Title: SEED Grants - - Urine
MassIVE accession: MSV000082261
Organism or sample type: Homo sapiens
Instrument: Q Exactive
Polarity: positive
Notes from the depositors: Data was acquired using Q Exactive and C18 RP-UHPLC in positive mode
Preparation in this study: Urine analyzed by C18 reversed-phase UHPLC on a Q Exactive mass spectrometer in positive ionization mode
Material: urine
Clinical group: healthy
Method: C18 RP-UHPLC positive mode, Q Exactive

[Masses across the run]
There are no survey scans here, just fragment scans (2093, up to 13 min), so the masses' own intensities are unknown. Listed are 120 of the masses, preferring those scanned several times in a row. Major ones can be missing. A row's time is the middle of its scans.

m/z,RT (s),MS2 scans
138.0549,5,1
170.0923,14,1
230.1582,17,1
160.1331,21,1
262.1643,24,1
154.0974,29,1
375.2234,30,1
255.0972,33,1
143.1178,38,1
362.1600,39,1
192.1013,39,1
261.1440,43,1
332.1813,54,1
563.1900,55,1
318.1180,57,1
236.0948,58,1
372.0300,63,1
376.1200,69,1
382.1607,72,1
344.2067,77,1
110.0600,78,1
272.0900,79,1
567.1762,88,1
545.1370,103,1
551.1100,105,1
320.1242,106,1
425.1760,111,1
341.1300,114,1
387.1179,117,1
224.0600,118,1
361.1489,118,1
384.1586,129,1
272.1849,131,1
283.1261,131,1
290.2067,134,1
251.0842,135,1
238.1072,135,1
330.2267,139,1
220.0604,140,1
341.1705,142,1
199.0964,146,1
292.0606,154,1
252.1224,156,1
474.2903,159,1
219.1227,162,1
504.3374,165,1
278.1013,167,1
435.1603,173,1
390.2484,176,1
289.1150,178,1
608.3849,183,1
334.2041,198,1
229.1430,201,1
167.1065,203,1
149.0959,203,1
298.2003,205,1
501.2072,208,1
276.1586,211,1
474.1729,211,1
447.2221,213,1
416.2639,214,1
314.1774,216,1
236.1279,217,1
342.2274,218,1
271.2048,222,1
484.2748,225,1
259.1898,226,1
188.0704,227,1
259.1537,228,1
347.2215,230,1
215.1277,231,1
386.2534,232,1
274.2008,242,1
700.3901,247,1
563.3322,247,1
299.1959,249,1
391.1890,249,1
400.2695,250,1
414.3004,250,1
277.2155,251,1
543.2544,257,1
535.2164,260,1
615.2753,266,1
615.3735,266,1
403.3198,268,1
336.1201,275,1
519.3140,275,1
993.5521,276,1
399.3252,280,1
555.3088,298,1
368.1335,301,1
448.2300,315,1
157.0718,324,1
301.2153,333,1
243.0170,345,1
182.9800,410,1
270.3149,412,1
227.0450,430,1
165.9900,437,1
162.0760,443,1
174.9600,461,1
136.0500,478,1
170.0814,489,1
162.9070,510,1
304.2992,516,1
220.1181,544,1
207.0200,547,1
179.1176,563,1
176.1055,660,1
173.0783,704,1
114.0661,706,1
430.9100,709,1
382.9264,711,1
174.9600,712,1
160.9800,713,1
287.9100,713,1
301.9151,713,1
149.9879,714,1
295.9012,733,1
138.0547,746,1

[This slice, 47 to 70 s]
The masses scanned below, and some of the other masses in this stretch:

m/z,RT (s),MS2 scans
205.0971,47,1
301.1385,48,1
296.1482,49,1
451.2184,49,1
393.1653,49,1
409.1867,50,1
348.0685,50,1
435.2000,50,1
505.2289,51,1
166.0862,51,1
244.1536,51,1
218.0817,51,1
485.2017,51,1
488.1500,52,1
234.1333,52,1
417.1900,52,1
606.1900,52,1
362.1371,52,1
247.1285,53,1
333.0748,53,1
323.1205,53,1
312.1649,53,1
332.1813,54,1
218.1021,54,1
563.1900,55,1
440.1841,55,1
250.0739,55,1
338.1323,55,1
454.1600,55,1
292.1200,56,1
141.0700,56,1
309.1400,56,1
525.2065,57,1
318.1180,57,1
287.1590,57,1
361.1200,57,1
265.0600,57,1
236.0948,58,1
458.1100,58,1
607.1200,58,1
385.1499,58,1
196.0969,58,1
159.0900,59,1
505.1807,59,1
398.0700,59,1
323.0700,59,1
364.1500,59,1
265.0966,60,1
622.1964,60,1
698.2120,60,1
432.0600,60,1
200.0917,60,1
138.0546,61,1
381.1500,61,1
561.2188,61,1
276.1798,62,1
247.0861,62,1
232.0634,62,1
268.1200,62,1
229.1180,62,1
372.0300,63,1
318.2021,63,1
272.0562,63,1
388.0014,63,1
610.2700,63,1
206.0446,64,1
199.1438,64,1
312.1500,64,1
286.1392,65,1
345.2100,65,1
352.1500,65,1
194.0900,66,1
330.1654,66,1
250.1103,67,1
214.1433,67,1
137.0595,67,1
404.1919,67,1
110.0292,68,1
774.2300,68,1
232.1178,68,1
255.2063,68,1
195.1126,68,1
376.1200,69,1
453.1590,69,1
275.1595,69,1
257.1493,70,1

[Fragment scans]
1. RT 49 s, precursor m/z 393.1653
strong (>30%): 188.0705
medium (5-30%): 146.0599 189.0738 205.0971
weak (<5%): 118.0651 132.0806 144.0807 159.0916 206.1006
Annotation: Tentative formulas, best first: C20H29N2O2S2+ 0.46.

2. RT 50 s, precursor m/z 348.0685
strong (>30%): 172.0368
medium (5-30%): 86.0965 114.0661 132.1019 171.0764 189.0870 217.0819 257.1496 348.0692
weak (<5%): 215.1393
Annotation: C14H15NNaO8+; most likely C14H15NO8 as [M+Na]+. No structure assigned.
Candidates for C14H15NO8 [M+Na]+, with the chance of each: Dihyroxy-1H-indole glucuronide I, O=C(O)C1OC(Oc2cc3[nH]ccc3cc2O)C(O)C(O)C1O 0.08; O=C1Nc2ccccc2C1OC1OC(C(=O)O)C(O)C(O)C1O (in silico) 0.05; other 0.87
Annotated peaks: 348.0692 C14H15NNaO8+ precursor; 172.0368 C8H7NNaO2+ loss of C6H8O6

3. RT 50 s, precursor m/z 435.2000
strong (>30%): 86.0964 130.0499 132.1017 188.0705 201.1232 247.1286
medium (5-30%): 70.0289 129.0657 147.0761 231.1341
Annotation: Small ions: 147.0761 C5H11N2O3+, 130.0499 C5H8NO3+, 129.0657 C5H9N2O2+, 86.0964 C5H12N+, 70.0289 C3H4NO+. Commonly read as 86.0964 (leucine or isoleucine immonium), though other structures fit.

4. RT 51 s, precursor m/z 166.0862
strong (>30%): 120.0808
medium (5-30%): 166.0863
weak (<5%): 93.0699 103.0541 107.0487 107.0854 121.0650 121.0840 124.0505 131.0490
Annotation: Formula C9H11NO2, ion [M+H]+. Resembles Phenylalanine (NC(Cc1ccccc1)C(=O)O) but not peak for peak; possibly an isomer.
Annotated peaks: 166.0863 C9H12NO2+ precursor; 131.0490 C9H7O+ loss of H2O + NH3; 120.0808 C8H10N+ loss of CH2O2; 107.0487 C7H7O+ loss of C2H5NO; 103.0541 C8H7+ loss of CH5NO2; 93.0699 C7H9+ loss of C2H3NO2

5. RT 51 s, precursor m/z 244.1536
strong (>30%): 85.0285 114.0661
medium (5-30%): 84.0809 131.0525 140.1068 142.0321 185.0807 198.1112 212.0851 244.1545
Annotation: Composition C12H22NO4+; not identified further.

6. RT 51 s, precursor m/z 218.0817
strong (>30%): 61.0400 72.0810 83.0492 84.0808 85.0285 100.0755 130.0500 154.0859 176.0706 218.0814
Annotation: Tentative composition C12H12NO3+. A better scan would help confirm this.
Annotated peaks: 218.0814 C12H12NO3+ precursor; 176.0706 C10H10NO2+ loss of C2H2O; 130.0500 C5H8NO3+ loss of C7H4; 85.0285 C4H5O2+ loss of C8H7NO; 83.0492 C5H7O+ loss of C7H5NO2

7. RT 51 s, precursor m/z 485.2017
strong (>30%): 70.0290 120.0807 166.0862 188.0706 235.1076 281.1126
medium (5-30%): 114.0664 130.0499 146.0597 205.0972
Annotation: C24H29N4O7+; most likely C24H28N4O7 as [M+H]+. No structure assigned.
Candidates, with the chance of each: NC(Cc1ccccc1)C(=O)NCC(=O)NC(CC(=O)O)C(=O)NC(Cc1ccccc1)C(=O)O as [M+H]+ (in silico) 0.06; O=C(O)CC(NC(Cc1c[nH]c2ccccc12)C(=O)O)C(=O)NC(Cc1ccccc1)C(=O)O as [M+NH4]+ (in silico) 0.05; other 0.89
Annotated peaks: 281.1126 C13H17N2O5+; 235.1076 C12H15N2O3+; 205.0972 C11H13N2O2+; 188.0706 C11H10NO2+; 166.0862 C9H12NO2+; 146.0597 C9H8NO+; 130.0499 C5H8NO3+; 120.0807 C8H10N+; 114.0664 C4H8N3O+; 70.0290 C3H4NO+

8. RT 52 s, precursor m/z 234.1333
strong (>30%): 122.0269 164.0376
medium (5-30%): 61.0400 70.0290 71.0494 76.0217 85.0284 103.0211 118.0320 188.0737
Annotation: Composition C10H20NO5+; not identified further. A better scan would help confirm this. Much of the strong signal is not assigned to this ion.

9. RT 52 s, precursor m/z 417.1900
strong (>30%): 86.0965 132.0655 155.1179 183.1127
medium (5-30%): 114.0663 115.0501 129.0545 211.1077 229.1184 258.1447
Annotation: Small ions: 155.1179 C8H15N2O+, 132.0655 C5H10NO3+, 115.0501 C4H7N2O2+, 86.0965 C5H12N+. Commonly read as 86.0965 (leucine or isoleucine immonium), though other structures fit.

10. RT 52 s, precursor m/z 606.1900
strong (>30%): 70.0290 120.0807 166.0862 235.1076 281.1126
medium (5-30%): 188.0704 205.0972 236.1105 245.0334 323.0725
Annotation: Small ions: 120.0807 C8H10N+, 70.0290 C3H4NO+. Commonly read as 120.0807 (phenylalanine immonium), though other structures fit. Tentative formulas, best first: C20H37N3O16P+ 0.14.

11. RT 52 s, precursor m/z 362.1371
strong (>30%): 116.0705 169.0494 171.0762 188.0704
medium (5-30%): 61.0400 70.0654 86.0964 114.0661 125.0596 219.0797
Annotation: Tentatively Asp-Met-Pro, CSCCC(NC(=O)C(N)CC(=O)O)C(=O)N1CCCC1C(=O)O or a related isomer (C14H23N3O6S, [M+H]+). Class: Carboxylic acids and derivatives.
Annotated peaks: 219.0797 C8H15N2O3S+ loss of C6H9NO3; 188.0704 C11H10NO2+; 171.0762 C7H11N2O3+ loss of C7H13NO3S; 169.0494 C8H9O4+ loss of C6H15N3O2S; 125.0596 C7H9O2+; 116.0705 C5H10NO2+; 114.0661 C4H8N3O+; 86.0964 C5H12N+; 70.0654 C4H8N+

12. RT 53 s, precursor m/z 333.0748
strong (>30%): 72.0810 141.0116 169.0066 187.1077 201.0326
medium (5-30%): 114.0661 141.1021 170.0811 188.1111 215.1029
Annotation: Tentatively COC(=O)Cc1cn(C2OC(CO)C(O)C2O)c(=S)[nH]c1=O or a related isomer (C12H16N2O7S, [M+H]+).
Candidates for C12H16N2O7S [M+H]+, with the chance of each: COC(=O)Cc1cn(C2OC(CO)C(O)C2O)c(=S)[nH]c1=O 0.18; COC(=O)Cc1cn(C2OC(CO)C(O)C2O)c(=O)[nH]c1=S 0.07; other 0.75
Annotated peaks: 215.1029 C9H15N2O4+ loss of C3H2O3S; 201.0326 C7H9N2O3S+ loss of C5H8O4; 187.1077 C8H15N2O3+ loss of C4H2O4S; 170.0811 C8H12NO3+ loss of C4H5NO4S; 169.0066 C6H5N2O2S+ loss of C6H12O5; 141.1021 C7H13N2O+ loss of C5H4O6S; 141.0116 C5H5N2OS+ loss of C7H12O6; 72.0810 C4H10N+

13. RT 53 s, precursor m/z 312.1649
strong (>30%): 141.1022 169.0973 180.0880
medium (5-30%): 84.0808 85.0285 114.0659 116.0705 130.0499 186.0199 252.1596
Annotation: Tentative composition C12H26NO8+. A better scan would help confirm this.

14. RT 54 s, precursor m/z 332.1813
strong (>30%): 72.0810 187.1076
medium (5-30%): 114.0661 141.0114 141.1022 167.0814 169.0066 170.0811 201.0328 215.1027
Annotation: Tentatively Asp-Val-Val, CC(C)C(NC(=O)C(NC(=O)C(N)CC(=O)O)C(C)C)C(=O)O or a related isomer (C14H25N3O6, [M+H]+).
Candidates for C14H25N3O6 [M+H]+, with the chance of each: Asp-Val-Val, CC(C)C(NC(=O)C(NC(=O)C(N)CC(=O)O)C(C)C)C(=O)O 0.16; Val-Asp-Val, CC(C)C(N)C(=O)NC(CC(=O)O)C(=O)NC(C(=O)O)C(C)C 0.03; other 0.81
Annotated peaks: 215.1027 C9H15N2O4+ loss of C5H11NO2; 187.1076 C8H15N2O3+ loss of C6H11NO3; 170.0811 C8H12NO3+ loss of C6H14N2O3; 167.0814 C8H11N2O2+ loss of C6H15NO4; 141.1022 C7H13N2O+ loss of C7H13NO5; 114.0661 C4H8N3O+; 72.0810 C4H10N+

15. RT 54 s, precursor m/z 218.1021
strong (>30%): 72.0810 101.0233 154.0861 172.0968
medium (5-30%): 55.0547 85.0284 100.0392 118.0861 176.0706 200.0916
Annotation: Tentatively 2-(3-carboxypropanoylamino)-3-methylbutanoic acid, CC(C)C(NC(=O)CCC(=O)O)C(=O)O (C9H15NO5, [M+H]+).
Candidates for C9H15NO5 [M+H]+, with the chance of each: 2-(3-carboxypropanoylamino)-3-methylbutanoic acid, CC(C)C(NC(=O)CCC(=O)O)C(=O)O 0.67; N-(3-carboxypropanoyl)-norvaline, CCCC(NC(=O)CCC(=O)O)C(=O)O 0.04; other 0.29
Annotated peaks: 200.0916 C9H14NO4+ loss of H2O; 172.0968 C8H14NO3+ loss of CH2O2; 154.0861 C8H12NO2+ loss of CH2O2 + H2O; 118.0861 C5H12NO2+ loss of C4H4O3; 101.0233 C4H5O3+ loss of C5H11NO2; 100.0392 C4H6NO2+ loss of C5H10O3; 85.0284 C4H5O2+ loss of C5H11NO3; 72.0810 C4H10N+ loss of C5H6O5; 55.0547 C4H7+ loss of C5H9NO5

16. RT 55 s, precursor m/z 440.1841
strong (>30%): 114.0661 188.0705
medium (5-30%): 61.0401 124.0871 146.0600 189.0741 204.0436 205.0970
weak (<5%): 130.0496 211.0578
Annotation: Small ions: 114.0661 C4H8N3O+. Tentative formulas, best first: C20H30N3O6S+ 0.22.

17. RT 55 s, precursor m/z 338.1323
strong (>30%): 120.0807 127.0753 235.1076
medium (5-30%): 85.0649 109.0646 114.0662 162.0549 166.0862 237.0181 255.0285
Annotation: Tentatively Asp-Gly-Phe, NC(CC(=O)O)C(=O)NCC(=O)NC(Cc1ccccc1)C(=O)O or a related isomer (C15H19N3O6, [M+H]+).
Candidates for C15H19N3O6 [M+H]+, with the chance of each: Asp-Gly-Phe, NC(CC(=O)O)C(=O)NCC(=O)NC(Cc1ccccc1)C(=O)O 0.22; other 0.78
Annotated peaks: 235.1076 C12H15N2O3+ loss of C3H5NO3; 166.0862 C9H12NO2+ loss of C6H8N2O4; 162.0549 C9H8NO2+ loss of C6H12N2O4; 127.0753 C7H11O2+; 120.0807 C8H10N+; 114.0662 C4H8N3O+; 109.0646 C7H9O+; 85.0649 C5H9O+

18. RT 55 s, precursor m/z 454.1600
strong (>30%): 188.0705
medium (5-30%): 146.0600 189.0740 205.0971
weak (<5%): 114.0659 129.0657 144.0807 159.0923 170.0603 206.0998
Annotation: Tentative formulas, best first: C23H24N3O7+ 0.63. If right, neutral C23H23N3O7, [M+H]+. Under C23H24N3O7+: fragment formulas: 205.0971 C11H13N2O2+, 188.0705 C11H10NO2+, 146.0600 C9H8NO+.

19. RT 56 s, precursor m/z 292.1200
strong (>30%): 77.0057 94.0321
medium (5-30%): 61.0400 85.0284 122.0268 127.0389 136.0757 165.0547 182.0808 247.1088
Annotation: Small ions: 136.0757 C8H10NO+, 85.0284 C4H5O2+. Commonly read as 136.0757 (tyrosine immonium), though other structures fit. Tentative formulas, best first: C12H22NO5S+ 0.17.

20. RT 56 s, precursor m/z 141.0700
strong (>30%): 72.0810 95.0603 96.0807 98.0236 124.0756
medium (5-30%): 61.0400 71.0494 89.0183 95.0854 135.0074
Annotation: Unassigned.

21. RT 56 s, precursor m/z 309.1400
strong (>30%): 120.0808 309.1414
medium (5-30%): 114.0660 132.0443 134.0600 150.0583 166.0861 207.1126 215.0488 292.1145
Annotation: Tentative composition C13H22N2NaO5+. A better scan would help confirm this.
Annotated peaks: 309.1414 C13H22N2NaO5+ precursor; 292.1145 C13H19NNaO5+ loss of NH3; 207.1126 C11H15N2O2+; 166.0861 C9H12NO2+ loss of C4H10NNaO3; 134.0600 C8H8NO+; 132.0443 C8H6NO+; 120.0808 C8H10N+ loss of C5H12NNaO5

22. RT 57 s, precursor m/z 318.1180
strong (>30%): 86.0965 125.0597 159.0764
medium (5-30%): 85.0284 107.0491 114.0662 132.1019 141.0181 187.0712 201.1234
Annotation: Composition C13H20NO8+; not identified further.
Annotated peaks: 141.0181 C6H5O4+ loss of C7H15NO4; 125.0597 C7H9O2+ loss of C6H11NO6; 107.0491 C7H7O+; 85.0284 C4H5O2+

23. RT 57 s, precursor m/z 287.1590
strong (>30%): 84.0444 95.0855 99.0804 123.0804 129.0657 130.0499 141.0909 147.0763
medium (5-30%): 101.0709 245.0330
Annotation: C13H23N2O5+; most likely C13H22N2O5 as [M+H]+. No structure assigned. Class: Carboxylic acids and derivatives.
Annotated peaks: 147.0763 C5H11N2O3+ loss of C8H12O2; 141.0909 C8H13O2+ loss of C5H10N2O3; 130.0499 C5H8NO3+ loss of C8H15NO2; 129.0657 C5H9N2O2+ loss of C8H14O3; 123.0804 C8H11O+ loss of C5H12N2O4; 101.0709 C4H9N2O+ loss of C9H14O4; 99.0804 C6H11O+ loss of C7H12N2O4; 95.0855 C7H11+ loss of C6H12N2O5; 84.0444 C4H6NO+

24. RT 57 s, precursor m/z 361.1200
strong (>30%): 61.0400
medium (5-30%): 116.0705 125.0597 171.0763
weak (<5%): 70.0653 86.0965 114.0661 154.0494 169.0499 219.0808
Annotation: Small ions: 171.0763 C7H11N2O3+, 125.0597 C7H9O2+, 116.0705 C5H10NO2+. Tentative formulas, best first: C18H21N2O4S+ 0.31.

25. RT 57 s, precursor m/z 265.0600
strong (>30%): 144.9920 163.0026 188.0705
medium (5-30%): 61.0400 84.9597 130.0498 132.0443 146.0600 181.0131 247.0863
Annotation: Small ions: 130.0498 C5H8NO3+.

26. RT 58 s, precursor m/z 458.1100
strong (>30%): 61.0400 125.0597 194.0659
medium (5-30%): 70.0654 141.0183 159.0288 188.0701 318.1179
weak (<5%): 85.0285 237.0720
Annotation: Small ions: 125.0597 C7H9O2+, 70.0654 C4H8N+.

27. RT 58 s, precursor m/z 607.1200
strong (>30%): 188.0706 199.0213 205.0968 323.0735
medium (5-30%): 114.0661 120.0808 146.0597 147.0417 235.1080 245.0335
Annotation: Small ions: 120.0808 C8H10N+, 114.0661 C4H8N3O+. Commonly read as 120.0808 (phenylalanine immonium), though other structures fit.

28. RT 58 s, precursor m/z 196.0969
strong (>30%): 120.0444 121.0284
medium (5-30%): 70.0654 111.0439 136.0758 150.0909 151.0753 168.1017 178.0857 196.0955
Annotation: C10H14NO3+; most likely C10H13NO3 as [M+H]+. No structure assigned.
Candidates for C10H13NO3 [M+H]+, with the chance of each: Metyrosine, CC(N)(Cc1ccc(O)cc1)C(=O)O 0.06; CC12C(=O)NC(=O)C1(C)C1CCC2O1 0.04; other 0.90
Annotated peaks: 196.0955 C10H14NO3+ precursor; 178.0857 C10H12NO2+ loss of H2O; 168.1017 C9H14NO2+ loss of CO; 151.0753 C9H11O2+ loss of CH3NO; 150.0909 C9H12NO+ loss of CH2O2; 136.0758 C8H10NO+ loss of C2H4O2; 121.0284 C7H5O2+ loss of C3H9NO; 120.0444 C7H6NO+ loss of C3H8O2; 111.0439 C6H7O2+ loss of C4H7NO; 70.0654 C4H8N+ loss of C6H6O3

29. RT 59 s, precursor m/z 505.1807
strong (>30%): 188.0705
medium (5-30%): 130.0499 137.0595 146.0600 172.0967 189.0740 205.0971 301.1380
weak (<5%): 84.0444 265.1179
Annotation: Small ions: 130.0499 C5H8NO3+. Tentative formulas, best first: C24H29N2O10+ 0.24.

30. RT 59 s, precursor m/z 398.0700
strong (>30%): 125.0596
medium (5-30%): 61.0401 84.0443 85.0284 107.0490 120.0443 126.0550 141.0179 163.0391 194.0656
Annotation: Small ions: 126.0550 C6H8NO2+, 125.0596 C7H9O2+, 85.0284 C4H5O2+, 84.0443 C4H6NO+.

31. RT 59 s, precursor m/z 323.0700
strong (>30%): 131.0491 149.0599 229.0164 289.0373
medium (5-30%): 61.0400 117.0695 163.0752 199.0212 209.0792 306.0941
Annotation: Small ions: 117.0695 C9H9+.

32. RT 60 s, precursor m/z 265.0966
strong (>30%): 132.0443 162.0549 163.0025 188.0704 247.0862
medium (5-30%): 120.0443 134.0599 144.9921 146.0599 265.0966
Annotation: C16H13N2O2+; most likely C16H12N2O2 as [M+H]+. No structure assigned.
Candidates for C16H12N2O2 [M+H]+, with the chance of each: 2-(3-oxo-1,2-dihydroindol-2-yl)-1,2-dihydroindol-3-one, O=C1c2ccccc2NC1C1Nc2ccccc2C1=O 0.29; 3-(2-oxo-1,3-dihydroindol-3-yl)-1,3-dihydroindol-2-one, O=C1Nc2ccccc2C1C1C(=O)Nc2ccccc21 0.05; 1-(3-oxo-1,2-dihydroindol-2-yl)-2H-indol-3-one, O=C1CN(C2Nc3ccccc3C2=O)c2ccccc21 0.04; other 0.62
Annotated peaks: 265.0966 C16H13N2O2+ precursor; 247.0862 C16H11N2O+ loss of H2O; 188.0704 C11H10NO2+ loss of C5H3N; 162.0549 C9H8NO2+ loss of C7H5N; 146.0599 C9H8NO+ loss of C7H5NO; 134.0599 C8H8NO+ loss of C8H5NO; 132.0443 C8H6NO+ loss of C8H7NO; 120.0443 C7H6NO+ loss of C9H7NO

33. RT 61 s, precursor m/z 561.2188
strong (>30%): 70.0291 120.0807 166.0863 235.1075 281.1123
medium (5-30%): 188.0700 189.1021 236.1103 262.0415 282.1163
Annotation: C26H33N4O10+; most likely C13H16N2O5 as [2M+H]+. No structure assigned. This ion alone may not settle the call.
Annotated peaks: 281.1123 C13H17N2O5+; 235.1075 C12H15N2O3+; 189.1021 C11H13N2O+; 188.0700 C11H10NO2+; 166.0863 C9H12NO2+; 120.0807 C8H10N+; 70.0291 C3H4NO+

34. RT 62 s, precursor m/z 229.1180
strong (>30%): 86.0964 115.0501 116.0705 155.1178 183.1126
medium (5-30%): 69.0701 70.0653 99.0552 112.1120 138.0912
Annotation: C10H17N2O4+; most likely C10H16N2O4 as [M+H]+. No structure assigned. Class: Carboxylic acids and derivatives.
Annotated peaks: 183.1126 C9H15N2O2+ loss of CH2O2; 155.1178 C8H15N2O+ loss of C2H2O3; 138.0912 C8H12NO+ loss of C2H5NO3; 116.0705 C5H10NO2+ loss of C5H7NO2; 115.0501 C4H7N2O2+ loss of C6H10O2; 112.1120 C7H14N+ loss of C3H3NO4; 99.0552 C4H7N2O+ loss of C6H10O3; 86.0964 C5H12N+ loss of C5H5NO4; 70.0653 C4H8N+ loss of C6H9NO4; 69.0701 C5H9+ loss of C5H8N2O4

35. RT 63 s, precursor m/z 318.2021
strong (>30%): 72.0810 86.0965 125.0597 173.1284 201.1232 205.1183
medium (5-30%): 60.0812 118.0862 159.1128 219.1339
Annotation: C14H28N3O5+; most likely C14H27N3O5 as [M+H]+. No structure assigned. Class: Polypeptides.
Annotated peaks: 219.1339 C9H19N2O4+ loss of C5H9NO; 205.1183 C8H17N2O4+ loss of C6H11NO; 201.1232 C9H17N2O3+ loss of C5H11NO2; 173.1284 C8H17N2O2+ loss of C6H11NO3; 159.1128 C7H15N2O2+ loss of C7H13NO3; 125.0597 C7H9O2+ loss of C7H19N3O3; 118.0862 C5H12NO2+; 86.0965 C5H12N+; 72.0810 C4H10N+; 60.0812 C3H10N+

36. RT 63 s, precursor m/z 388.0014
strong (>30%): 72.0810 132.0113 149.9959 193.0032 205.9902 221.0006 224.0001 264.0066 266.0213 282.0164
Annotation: Likely iron adduct ion: FeC18H10N3O4+.

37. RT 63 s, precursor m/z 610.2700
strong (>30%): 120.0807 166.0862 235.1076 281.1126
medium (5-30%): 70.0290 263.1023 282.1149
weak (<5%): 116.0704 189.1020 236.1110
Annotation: Composition C27H40N5O11+; not identified further.
Annotated peaks: 281.1126 C13H17N2O5+; 263.1023 C13H15N2O4+; 235.1076 C12H15N2O3+; 189.1020 C11H13N2O+; 166.0862 C9H12NO2+; 120.0807 C8H10N+; 116.0704 C5H10NO2+; 70.0290 C3H4NO+

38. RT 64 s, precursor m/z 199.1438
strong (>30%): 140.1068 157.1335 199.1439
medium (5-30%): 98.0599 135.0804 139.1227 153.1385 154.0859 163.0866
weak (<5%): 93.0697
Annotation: Composition C10H19N2O2+; not identified further.
Annotated peaks: 199.1439 C10H19N2O2+ precursor; 157.1335 C8H17N2O+ loss of C2H2O; 154.0859 C8H12NO2+ loss of C2H7N; 153.1385 C9H17N2+ loss of CH2O2; 140.1068 C8H14NO+ loss of C2H5NO; 139.1227 C8H15N2+ loss of C2H4O2; 135.0804 C9H11O+; 98.0599 C5H8NO+ loss of C5H11NO; 93.0697 C7H9+ loss of C3H10N2O2

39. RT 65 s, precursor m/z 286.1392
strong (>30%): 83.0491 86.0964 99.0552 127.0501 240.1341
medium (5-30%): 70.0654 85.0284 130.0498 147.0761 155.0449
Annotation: Composition C12H20N3O5+; not identified further. Class: Carboxylic acids and derivatives.
Annotated peaks: 240.1341 C11H18N3O3+ loss of CH2O2; 155.0449 C6H7N2O3+ loss of C6H13NO2; 147.0761 C5H11N2O3+ loss of C7H9NO2; 130.0498 C5H8NO3+ loss of C7H12N2O2; 127.0501 C5H7N2O2+ loss of C7H13NO3; 99.0552 C4H7N2O+ loss of C8H13NO4; 86.0964 C5H12N+; 85.0284 C4H5O2+; 83.0491 C5H7O+; 70.0654 C4H8N+

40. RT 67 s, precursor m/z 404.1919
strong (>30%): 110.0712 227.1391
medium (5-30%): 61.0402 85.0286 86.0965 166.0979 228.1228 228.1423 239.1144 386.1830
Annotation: Tentative composition C19H26N5O5+.
Annotated peaks: 386.1830 C19H24N5O4+ loss of H2O; 239.1144 C10H15N4O3+ loss of C9H11NO2; 228.1228 C11H18NO4+ loss of C8H8N4O; 227.1391 C11H19N2O3+ loss of C8H7N3O2; 166.0979 C8H12N3O+; 110.0712 C5H8N3+; 86.0965 C5H12N+; 85.0286 C4H5O2+

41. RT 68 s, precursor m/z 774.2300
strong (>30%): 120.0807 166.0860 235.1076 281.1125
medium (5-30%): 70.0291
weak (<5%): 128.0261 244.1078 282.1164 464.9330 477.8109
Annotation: Small ions: 120.0807 C8H10N+, 70.0291 C3H4NO+. Commonly read as 120.0807 (phenylalanine immonium), though other structures fit.

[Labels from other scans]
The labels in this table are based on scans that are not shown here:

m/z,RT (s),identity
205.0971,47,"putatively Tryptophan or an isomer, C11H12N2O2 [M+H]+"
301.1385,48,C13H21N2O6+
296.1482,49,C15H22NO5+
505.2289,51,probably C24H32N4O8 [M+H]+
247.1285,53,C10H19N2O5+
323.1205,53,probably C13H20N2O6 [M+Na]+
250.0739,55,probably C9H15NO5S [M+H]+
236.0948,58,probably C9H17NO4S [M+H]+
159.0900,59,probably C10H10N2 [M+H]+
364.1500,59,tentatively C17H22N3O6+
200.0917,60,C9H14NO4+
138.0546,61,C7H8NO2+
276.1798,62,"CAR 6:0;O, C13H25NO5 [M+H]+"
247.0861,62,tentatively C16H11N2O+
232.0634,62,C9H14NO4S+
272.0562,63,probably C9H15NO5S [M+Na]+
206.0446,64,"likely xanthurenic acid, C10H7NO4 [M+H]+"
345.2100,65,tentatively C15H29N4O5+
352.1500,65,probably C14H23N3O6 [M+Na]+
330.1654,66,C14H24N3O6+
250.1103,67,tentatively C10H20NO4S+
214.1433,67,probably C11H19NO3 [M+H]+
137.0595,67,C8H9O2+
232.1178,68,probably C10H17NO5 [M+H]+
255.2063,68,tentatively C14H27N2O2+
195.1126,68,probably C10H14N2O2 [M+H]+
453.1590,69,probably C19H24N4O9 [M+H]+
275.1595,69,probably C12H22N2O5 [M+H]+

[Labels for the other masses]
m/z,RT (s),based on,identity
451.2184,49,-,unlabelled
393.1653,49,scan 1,unlabelled
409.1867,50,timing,probably [2M+H]+ of the molecule that gives 205.0971 (putatively Tryptophan or an isomer)
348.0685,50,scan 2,probably C14H15NO8 [M+Na]+
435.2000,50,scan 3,unlabelled
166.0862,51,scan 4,"tentatively Phenylalanine or an isomer, C9H11NO2 [M+H]+"
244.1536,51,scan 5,probably C12H22NO4+
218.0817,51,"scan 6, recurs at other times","tentatively C12H12NO3+ (perhaps background, or a peak's tail)"
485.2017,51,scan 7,probably C24H28N4O7 [M+H]+
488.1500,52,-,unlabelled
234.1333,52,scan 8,probably C10H20NO5+ (the spectrum may be mixed)
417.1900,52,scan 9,unlabelled
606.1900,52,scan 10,unlabelled
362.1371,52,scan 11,"tentatively Asp-Met-Pro or an isomer, C14H23N3O6S [M+H]+"
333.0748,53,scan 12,"tentatively COC(=O)Cc1cn(C2OC(CO)C(O)C2O)c(=S)[nH]c1=O or an isomer, C12H16N2O7S [M+H]+"
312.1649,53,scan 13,tentatively C12H26NO8+
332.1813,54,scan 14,"tentatively Asp-Val-Val or an isomer, C14H25N3O6 [M+H]+"
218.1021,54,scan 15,"tentatively 2-(3-carboxypropanoylamino)-3-methylbutanoic acid, C9H15NO5 [M+H]+"
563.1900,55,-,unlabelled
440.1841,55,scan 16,unlabelled
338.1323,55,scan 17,"tentatively Asp-Gly-Phe or an isomer, C15H19N3O6 [M+H]+"
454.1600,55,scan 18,unlabelled
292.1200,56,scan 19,unlabelled
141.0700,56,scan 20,unlabelled
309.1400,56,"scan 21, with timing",probably [M+Na]+ of the molecule that gives 287.1590 (C13H22N2O5)
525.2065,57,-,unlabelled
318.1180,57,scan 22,C13H20NO8+
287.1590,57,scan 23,probably C13H22N2O5 [M+H]+
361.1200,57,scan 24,unlabelled
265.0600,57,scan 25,unlabelled
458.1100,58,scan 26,unlabelled
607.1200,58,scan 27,unlabelled
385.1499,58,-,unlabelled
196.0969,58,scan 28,probably C10H13NO3 [M+H]+
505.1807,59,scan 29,unlabelled
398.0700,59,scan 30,unlabelled
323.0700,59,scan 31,unlabelled
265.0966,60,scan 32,probably C16H12N2O2 [M+H]+
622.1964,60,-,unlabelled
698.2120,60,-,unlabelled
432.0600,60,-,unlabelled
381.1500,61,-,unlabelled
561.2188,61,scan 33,probably C13H16N2O5 [2M+H]+
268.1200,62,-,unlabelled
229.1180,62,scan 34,probably C10H16N2O4 [M+H]+
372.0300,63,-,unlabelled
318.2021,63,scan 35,probably C14H27N3O5 [M+H]+
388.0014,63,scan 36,probably an iron adduct ion
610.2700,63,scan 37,C27H40N5O11+
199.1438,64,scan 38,C10H19N2O2+
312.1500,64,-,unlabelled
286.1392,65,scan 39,C12H20N3O5+
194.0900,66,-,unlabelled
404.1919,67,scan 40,tentatively C19H26N5O5+
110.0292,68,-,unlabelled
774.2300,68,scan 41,unlabelled
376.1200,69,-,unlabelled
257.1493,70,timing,probably [M+H-H2O]+ of the molecule that gives 275.1595 (C12H22N2O5)

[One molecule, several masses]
- At 47 s, 2 masses probably come from one molecule, putatively Tryptophan or an isomer (C11H12N2O2): 205.0971 [M+H]+ and 409.1867 [2M+H]+.
- At 57 s, 2 masses probably come from one molecule, C13H22N2O5: 287.1590 [M+H]+ and 309.1400 [M+Na]+.
- At 69 s, 2 masses probably come from one molecule, C12H22N2O5: 275.1595 [M+H]+ and 257.1493 [M+H-H2O]+.